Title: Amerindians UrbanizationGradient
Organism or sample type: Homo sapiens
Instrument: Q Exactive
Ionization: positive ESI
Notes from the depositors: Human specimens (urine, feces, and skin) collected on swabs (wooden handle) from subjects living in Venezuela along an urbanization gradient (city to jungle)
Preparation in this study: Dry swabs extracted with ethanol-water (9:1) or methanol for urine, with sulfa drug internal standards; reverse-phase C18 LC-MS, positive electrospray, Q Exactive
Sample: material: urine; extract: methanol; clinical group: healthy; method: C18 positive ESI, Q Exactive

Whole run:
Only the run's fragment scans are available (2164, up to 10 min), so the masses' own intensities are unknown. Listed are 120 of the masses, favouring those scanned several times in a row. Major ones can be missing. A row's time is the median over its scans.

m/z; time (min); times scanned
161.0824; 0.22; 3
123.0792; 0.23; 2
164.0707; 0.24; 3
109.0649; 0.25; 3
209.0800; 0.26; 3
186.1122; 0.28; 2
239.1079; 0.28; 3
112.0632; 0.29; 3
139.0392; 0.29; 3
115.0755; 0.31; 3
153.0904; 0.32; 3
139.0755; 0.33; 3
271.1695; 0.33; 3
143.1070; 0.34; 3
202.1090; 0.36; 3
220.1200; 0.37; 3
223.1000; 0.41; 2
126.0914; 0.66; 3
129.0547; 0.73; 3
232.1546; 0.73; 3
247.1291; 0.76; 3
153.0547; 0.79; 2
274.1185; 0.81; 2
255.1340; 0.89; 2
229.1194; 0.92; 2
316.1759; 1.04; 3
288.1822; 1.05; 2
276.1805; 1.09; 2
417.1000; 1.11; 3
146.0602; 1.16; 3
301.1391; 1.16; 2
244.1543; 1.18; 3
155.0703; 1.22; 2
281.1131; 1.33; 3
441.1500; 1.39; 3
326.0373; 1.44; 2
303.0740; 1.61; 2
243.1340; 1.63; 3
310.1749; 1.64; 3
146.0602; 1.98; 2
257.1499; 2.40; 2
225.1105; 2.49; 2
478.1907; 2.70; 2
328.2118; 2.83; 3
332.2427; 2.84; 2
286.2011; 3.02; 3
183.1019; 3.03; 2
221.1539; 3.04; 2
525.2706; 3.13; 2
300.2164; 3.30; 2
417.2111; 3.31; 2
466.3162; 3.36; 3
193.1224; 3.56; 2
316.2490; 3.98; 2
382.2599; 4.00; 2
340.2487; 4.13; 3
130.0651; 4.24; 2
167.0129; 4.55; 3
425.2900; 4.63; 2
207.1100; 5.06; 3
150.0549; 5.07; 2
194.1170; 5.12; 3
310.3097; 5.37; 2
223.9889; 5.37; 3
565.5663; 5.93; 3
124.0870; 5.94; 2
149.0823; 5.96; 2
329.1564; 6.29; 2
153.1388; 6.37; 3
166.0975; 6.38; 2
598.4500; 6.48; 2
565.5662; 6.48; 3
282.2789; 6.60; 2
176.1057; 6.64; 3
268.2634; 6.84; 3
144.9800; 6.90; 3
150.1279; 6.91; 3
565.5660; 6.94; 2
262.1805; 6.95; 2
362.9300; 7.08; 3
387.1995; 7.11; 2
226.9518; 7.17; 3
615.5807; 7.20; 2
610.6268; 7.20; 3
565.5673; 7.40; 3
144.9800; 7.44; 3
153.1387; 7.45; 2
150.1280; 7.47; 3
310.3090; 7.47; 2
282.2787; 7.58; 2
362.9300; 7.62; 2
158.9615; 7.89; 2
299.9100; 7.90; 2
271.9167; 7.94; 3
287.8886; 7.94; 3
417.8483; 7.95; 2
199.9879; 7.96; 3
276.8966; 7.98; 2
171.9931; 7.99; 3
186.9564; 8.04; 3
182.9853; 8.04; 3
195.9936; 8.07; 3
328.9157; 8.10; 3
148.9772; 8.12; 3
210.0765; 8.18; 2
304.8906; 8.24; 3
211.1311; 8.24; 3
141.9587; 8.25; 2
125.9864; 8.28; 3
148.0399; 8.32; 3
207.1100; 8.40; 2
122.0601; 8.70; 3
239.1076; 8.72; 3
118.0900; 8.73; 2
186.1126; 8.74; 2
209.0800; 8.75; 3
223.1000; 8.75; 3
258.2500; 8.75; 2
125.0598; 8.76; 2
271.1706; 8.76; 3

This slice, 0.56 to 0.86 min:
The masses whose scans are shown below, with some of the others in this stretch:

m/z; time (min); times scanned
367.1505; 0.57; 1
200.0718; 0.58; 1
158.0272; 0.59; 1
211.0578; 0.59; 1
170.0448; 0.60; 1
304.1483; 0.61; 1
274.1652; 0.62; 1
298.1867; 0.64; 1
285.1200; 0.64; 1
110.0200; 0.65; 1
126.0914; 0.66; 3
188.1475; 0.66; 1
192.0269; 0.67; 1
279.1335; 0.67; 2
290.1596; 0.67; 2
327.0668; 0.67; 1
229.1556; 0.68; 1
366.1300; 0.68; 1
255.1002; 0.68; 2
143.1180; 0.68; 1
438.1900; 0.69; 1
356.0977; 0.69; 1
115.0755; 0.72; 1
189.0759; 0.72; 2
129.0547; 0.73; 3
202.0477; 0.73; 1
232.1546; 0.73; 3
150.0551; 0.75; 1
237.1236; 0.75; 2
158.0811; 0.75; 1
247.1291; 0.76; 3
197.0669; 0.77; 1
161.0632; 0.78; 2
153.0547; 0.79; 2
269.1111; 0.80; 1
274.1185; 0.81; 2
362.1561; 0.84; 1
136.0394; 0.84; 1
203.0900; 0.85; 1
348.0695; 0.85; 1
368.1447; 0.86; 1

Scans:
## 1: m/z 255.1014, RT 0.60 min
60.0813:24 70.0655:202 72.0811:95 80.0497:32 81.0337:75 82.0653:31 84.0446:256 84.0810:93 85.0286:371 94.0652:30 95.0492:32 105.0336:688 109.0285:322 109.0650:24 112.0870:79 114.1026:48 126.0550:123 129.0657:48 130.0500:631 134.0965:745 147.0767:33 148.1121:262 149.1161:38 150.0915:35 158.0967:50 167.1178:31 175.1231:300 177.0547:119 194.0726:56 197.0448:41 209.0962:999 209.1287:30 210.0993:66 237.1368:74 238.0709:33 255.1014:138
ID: Neutral losses: CH2O2 to 209.0962, C6H6 to 177.0547. Small ions: 148.1121 C10H14N+, 134.0965 C9H12N+, 85.0286 C4H5O2+, 84.0810 C5H10N+, 84.0446 C4H6NO+, 81.0337 C5H5O+, 72.0811 C4H10N+, 70.0655 C4H8N+.

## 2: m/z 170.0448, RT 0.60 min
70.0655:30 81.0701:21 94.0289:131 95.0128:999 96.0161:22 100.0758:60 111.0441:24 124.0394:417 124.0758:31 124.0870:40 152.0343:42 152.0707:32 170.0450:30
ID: Likely N-(2-furoyl)glycine, O=C(O)CNC(=O)c1ccco1 (C7H7NO4, [M+H]+). Estimated probability 0.81.
Assigned peaks:
- 94.0289 C5H4NO+
- 95.0128 C5H3O2+ (*C(=O)c1ccco1)
- 124.0394 C6H6NO2+
- 152.0343 C7H6NO3+
- 170.0450 C7H8NO4+ (precursor)
Possible structures for C7H7NO4 [M+H]+ (probability):
- N-(2-furoyl)glycine, O=C(O)CNC(=O)c1ccco1 81%
- something else 19%

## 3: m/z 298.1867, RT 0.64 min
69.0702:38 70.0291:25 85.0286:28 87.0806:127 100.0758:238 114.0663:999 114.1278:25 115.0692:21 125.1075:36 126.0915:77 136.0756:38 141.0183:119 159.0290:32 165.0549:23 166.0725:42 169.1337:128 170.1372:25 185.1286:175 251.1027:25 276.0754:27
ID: Small ions: 87.0806 C5H11O+.

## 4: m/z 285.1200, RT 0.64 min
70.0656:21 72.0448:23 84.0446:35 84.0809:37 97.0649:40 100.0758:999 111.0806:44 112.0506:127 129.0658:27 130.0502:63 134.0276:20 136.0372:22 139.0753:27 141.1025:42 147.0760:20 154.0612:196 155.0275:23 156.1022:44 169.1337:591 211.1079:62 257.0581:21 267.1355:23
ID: Candidate ion formulas, none certain: C11H17N4O5+ 0.86. Top candidate: [M+H]+ of C11H16N4O5. If C11H17N4O5+: assigned ions: 211.1079 C10H15N2O3+, 169.1337 C9H17N2O+, 156.1022 C8H14NO2+, 154.0612 C6H8N3O2+, 141.1025 C7H13N2O+, 130.0502 C5H8NO3+, 112.0506 C4H6N3O+, 111.0806 C7H11O+, 100.0758 C5H10NO+, 97.0649 C6H9O+.

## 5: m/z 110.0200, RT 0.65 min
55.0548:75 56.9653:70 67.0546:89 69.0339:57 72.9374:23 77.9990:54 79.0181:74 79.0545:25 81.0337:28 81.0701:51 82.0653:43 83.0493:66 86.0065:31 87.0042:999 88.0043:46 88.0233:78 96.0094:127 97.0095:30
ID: No annotation.

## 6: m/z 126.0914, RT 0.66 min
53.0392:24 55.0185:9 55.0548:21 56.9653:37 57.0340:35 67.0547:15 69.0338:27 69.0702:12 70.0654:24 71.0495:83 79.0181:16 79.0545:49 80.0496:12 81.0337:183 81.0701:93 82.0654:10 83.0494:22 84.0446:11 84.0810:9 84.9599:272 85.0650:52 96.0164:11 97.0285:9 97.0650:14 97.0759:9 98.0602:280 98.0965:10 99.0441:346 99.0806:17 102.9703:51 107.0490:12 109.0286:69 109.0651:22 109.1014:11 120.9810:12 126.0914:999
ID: Ion formula C7H12NO+; adduct and structure open. Possibly formed in the source.

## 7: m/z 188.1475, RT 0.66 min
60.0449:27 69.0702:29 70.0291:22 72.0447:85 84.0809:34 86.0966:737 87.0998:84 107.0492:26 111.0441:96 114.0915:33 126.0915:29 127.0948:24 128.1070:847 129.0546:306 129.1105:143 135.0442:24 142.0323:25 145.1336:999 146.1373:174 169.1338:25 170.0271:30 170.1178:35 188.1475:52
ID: C9H19N2O2+; most likely C9H18N2O2 as [M+H]+. No structure assigned. What was isolated is the M+1 isotope of that ion. Estimated probability 0.89.

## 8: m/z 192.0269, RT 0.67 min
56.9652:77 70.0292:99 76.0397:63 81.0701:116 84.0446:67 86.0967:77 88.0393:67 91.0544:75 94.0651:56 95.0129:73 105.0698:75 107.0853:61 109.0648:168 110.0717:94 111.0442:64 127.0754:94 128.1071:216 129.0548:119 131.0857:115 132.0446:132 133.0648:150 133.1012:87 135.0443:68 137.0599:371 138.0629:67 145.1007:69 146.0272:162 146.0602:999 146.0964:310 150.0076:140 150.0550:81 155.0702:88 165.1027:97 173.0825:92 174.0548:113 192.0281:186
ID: Elutes with scan 2, and the two masses fit one molecule, C7H7NO4, as [M+H]+ there and [M+Na]+ here. So this ion is probably C7H7NNaO4+.

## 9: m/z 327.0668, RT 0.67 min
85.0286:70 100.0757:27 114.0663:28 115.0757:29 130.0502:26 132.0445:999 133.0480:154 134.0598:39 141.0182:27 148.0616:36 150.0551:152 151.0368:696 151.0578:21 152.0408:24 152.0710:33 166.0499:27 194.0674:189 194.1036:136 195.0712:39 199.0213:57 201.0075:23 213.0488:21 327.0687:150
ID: Ion formula C12H16NaO9+; adduct and structure open. This scan alone may not settle the call. Some main peaks are unassigned, so the spectrum may be mixed.

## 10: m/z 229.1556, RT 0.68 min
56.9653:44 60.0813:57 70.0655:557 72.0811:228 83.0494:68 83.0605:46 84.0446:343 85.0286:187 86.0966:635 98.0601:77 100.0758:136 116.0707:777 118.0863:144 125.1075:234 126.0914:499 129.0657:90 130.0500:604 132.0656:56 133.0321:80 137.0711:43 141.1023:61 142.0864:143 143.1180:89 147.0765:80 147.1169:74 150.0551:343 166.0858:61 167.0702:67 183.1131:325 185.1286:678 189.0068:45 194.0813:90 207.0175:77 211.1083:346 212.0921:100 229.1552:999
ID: C11H21N2O3+; most likely C11H20N2O3 as [M+H]+. No structure assigned. This scan alone may not settle the call. Estimated probability 0.83.
Assigned peaks:
- 60.0813 C3H10N+
- 70.0655 C4H8N+
- 72.0811 C4H10N+
- 83.0494 C5H7O+
- 83.0605 C4H7N2+
- 84.0446 C4H6NO+
- 85.0286 C4H5O2+
- 86.0966 C5H12N+
- 98.0601 C5H8NO+
- 100.0758 C5H10NO+
- 116.0707 C5H10NO2+
- 118.0863 C5H12NO2+
- 125.1075 C7H13N2+
- 126.0914 C7H12NO+
- 129.0657 C5H9N2O2+
- 130.0500 C5H8NO3+
- 132.0656 C5H10NO3+
- 141.1023 C7H13N2O+
- 142.0864 C7H12NO2+
- 143.1180 C7H15N2O+
- 147.0765 C5H11N2O3+
- 166.0858 C9H12NO2+
- 183.1131 C9H15N2O2+
- 185.1286 C9H17N2O2+
- 229.1552 C11H21N2O3+ (precursor)

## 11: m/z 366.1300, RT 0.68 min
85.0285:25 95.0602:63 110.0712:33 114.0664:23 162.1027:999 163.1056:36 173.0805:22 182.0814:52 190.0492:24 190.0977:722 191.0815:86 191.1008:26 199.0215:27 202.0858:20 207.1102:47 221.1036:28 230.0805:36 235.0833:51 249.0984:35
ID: Neutral losses: C6H8O6 to 190.0977. Candidate ion formulas, none certain: C16H20N3O7+ 0.72. Top candidate: [M+H]+ of C16H19N3O7. If C16H20N3O7+: peaks explained: 191.0815 C10H11N2O2+, 190.0977 C10H12N3O+, 182.0814 C9H12NO3+, 162.1027 C9H12N3+, 95.0602 C5H7N2+.

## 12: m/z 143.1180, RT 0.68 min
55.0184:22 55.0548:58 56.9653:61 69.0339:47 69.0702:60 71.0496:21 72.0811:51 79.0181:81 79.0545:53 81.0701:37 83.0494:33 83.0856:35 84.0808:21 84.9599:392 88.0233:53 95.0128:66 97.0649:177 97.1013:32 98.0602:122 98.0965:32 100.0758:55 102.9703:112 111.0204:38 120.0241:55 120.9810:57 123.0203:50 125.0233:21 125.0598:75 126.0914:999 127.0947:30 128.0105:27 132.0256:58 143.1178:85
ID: C7H15N2O+; most likely C7H14N2O as [M+H]+. No structure assigned. Estimated probability 0.70.
Assigned peaks:
- 55.0548 C4H7+
- 69.0339 C4H5O+
- 69.0702 C5H9+
- 72.0811 C4H10N+
- 79.0545 C6H7+
- 97.0649 C6H9O+
- 98.0602 C5H8NO+
- 100.0758 C5H10NO+
- 126.0914 C7H12NO+
- 143.1178 C7H15N2O+ (precursor)

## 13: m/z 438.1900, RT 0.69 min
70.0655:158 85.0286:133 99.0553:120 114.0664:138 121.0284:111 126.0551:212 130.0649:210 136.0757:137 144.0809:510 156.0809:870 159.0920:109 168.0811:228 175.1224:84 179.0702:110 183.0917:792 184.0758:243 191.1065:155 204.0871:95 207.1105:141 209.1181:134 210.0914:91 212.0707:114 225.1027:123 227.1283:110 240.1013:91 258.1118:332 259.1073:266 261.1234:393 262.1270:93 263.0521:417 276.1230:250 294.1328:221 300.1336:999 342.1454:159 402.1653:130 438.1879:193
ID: C20H28N3O8+; most likely C20H27N3O8 as [M+H]+. No structure assigned. This scan alone may not settle the call. Estimated probability 0.76.
Assigned peaks:
- 70.0655 C4H8N+
- 85.0286 C4H5O2+
- 99.0553 C4H7N2O+
- 114.0664 C4H8N3O+
- 121.0284 C7H5O2+
- 126.0551 C6H8NO2+
- 130.0649 C9H8N+
- 136.0757 C8H10NO+
- 144.0809 C10H10N+
- 156.0809 C11H10N+
- 159.0920 C10H11N2+
- 168.0811 C12H10N+
- 175.1224 C11H15N2+
- 179.0702 C10H11O3+
- 183.0917 C12H11N2+
- 184.0758 C12H10NO+
- 191.1065 C12H15O2+
- 204.0871 C8H14NO5+
- 209.1181 C12H17O3+
- 210.0914 C14H12NO+
- 212.0707 C13H10NO2+
- 225.1027 C14H13N2O+
- 227.1283 C12H19O4+
- 240.1013 C15H14NO2+
- 258.1118 C15H16NO3+
- 259.1073 C14H15N2O3+
- 261.1234 C14H17N2O3+
- 263.0521 C8H11N2O8+
- 276.1230 C15H18NO4+
- 294.1328 C15H20NO5+
- 300.1336 C16H18N3O3+
- 342.1454 C18H20N3O4+
- 402.1653 C20H24N3O6+
- 438.1879 C20H28N3O8+ (precursor)

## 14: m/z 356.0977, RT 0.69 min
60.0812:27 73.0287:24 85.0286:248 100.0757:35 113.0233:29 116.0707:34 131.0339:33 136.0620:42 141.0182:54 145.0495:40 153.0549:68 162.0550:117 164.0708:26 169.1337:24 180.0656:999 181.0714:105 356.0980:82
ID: Ion formula C15H18NO9+; adduct and structure open. Estimated probability 1.00. Class: Organooxygen compounds.
Assigned peaks:
- 85.0286 C4H5O2+
- 141.0182 C6H5O4+
- 145.0495 C6H9O4+
- 153.0549 C8H9O3+
- 162.0550 C9H8NO2+
- 180.0656 C9H10NO3+
- 356.0980 C15H18NO9+ (precursor)

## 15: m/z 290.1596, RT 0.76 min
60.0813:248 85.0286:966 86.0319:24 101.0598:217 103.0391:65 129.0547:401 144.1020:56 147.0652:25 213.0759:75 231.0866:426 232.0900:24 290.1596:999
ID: A weak lead: CAR 6:1;O2, C13H23NO6, [M+H]+. Estimated probability 0.76.
Assigned peaks:
- 60.0813 C3H10N+
- 85.0286 C4H5O2+
- 101.0598 C5H9O2+
- 103.0391 C4H7O3+
- 129.0547 C6H9O3+
- 144.1020 C7H14NO2+
- 213.0759 C10H13O5+
- 231.0866 C10H15O6+
- 290.1596 C13H24NO6+ (precursor)

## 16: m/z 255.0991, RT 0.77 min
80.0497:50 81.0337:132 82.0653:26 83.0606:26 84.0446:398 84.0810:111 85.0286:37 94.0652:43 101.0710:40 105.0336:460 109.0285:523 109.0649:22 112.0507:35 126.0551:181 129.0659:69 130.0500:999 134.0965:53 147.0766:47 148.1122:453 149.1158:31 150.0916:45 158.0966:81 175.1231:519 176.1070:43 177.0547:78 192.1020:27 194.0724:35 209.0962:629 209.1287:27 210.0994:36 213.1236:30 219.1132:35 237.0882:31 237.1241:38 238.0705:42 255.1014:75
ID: Ion formula probably C11H15N2O5+. This scan alone may not settle the call. Estimated probability 0.64.
Assigned peaks:
- 80.0497 C5H6N+
- 81.0337 C5H5O+
- 84.0446 C4H6NO+
- 84.0810 C5H10N+
- 94.0652 C6H8N+
- 105.0336 C7H5O+
- 109.0285 C6H5O2+
- 126.0551 C6H8NO2+
- 129.0659 C5H9N2O2+
- 130.0500 C5H8NO3+
- 134.0965 C9H12N+
- 147.0766 C5H11N2O3+
- 148.1122 C10H14N+
- 150.0916 C9H12NO+
- 177.0547 C10H9O3+
- 238.0705 C11H12NO5+

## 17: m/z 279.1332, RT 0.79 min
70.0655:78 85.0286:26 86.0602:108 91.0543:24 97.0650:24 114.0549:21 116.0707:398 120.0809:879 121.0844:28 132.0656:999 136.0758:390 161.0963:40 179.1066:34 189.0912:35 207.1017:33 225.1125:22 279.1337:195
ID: [M+H]+ of C14H18N2O4; probably tyrosyl-proline, NC(Cc1ccc(O)cc1)C(=O)N1CCCC1C(=O)O or a near isomer. Estimated probability 0.70.
Assigned peaks:
- 70.0655 C4H8N+
- 86.0602 C4H8NO+
- 116.0707 C5H10NO2+
- 120.0809 C8H10N+
- 132.0656 C5H10NO3+
- 136.0758 C8H10NO+
- 279.1337 C14H19N2O4+ (precursor)
Possible structures for C14H18N2O4 [M+H]+ (probability):
- tyrosyl-proline, NC(Cc1ccc(O)cc1)C(=O)N1CCCC1C(=O)O 32%
- NC(Cc1ccccc1)C(=O)N1CC(O)CC1C(=O)O 12%
- something else 56%

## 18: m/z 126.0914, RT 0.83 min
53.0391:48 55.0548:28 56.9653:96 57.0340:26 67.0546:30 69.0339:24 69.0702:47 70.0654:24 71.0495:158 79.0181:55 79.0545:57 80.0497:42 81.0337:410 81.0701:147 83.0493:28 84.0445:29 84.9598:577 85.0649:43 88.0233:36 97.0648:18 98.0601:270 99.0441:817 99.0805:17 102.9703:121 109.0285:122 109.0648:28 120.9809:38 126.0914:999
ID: Appears at about the same time as scan 12, and together they fit one molecule, C7H14N2O, as [M+H]+ there and [M+H-NH3]+ here. The ion is then C7H12NO+.

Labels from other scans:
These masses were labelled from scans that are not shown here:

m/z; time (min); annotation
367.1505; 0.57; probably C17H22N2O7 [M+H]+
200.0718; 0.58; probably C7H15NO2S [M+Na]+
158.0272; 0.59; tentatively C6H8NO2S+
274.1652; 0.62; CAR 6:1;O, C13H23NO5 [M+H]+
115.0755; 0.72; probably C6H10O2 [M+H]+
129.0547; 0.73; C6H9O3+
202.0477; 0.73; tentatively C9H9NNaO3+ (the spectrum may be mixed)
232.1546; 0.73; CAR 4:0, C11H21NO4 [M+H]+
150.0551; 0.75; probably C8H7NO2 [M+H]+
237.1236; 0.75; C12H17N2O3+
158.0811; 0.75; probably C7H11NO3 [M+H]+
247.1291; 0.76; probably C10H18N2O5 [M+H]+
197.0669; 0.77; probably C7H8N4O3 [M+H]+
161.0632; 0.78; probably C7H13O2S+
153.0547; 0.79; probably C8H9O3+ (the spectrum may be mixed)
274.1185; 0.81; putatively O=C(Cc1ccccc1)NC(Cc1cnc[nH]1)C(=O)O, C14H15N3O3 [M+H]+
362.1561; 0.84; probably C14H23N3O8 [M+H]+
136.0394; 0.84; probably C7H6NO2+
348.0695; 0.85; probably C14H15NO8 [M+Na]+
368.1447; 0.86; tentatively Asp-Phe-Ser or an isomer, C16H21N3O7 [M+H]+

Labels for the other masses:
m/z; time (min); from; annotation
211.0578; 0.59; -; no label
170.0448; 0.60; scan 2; likely N-(2-furoyl)glycine, C7H7NO4 [M+H]+
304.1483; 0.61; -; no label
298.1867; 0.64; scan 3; no label
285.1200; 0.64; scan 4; no label
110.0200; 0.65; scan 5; no label
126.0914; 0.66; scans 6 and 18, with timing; probably [M+H-NH3]+ of the molecule that gives 143.1180 (C7H14N2O)
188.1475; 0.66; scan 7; perhaps an isotope peak of C9H19N2O2+
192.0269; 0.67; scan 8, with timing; probably [M+Na]+ of the molecule that gives 170.0448 (likely N-(2-furoyl)glycine)
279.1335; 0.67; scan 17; likely tyrosyl-proline or an isomer, C14H18N2O4 [M+H]+
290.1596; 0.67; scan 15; tentatively CAR 6:1;O2, C13H23NO6 [M+H]+
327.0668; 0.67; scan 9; probably C12H16NaO9+ (the spectrum may be mixed)
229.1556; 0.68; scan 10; probably C11H20N2O3 [M+H]+
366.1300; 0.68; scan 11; no label
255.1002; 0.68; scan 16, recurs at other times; tentatively C11H15N2O5+ (perhaps background, or a peak's tail)
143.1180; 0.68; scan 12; probably C7H14N2O [M+H]+
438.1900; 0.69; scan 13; probably C20H27N3O8 [M+H]+
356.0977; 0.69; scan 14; C15H18NO9+
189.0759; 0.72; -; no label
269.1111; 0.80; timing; probably [M+Na]+ of the molecule that gives 247.1291 (C10H18N2O5)
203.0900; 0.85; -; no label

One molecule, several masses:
- At 0.60 min, 2 masses probably come from one molecule, likely N-(2-furoyl)glycine (C7H7NO4): 170.0448 [M+H]+ and 192.0269 [M+Na]+.
- At 0.68 min, 2 masses probably come from one molecule, C7H14N2O: 143.1180 [M+H]+ and 126.0914 [M+H-NH3]+.
- At 0.76 min, 2 masses probably come from one molecule, C10H18N2O5: 247.1291 [M+H]+ and 269.1111 [M+Na]+.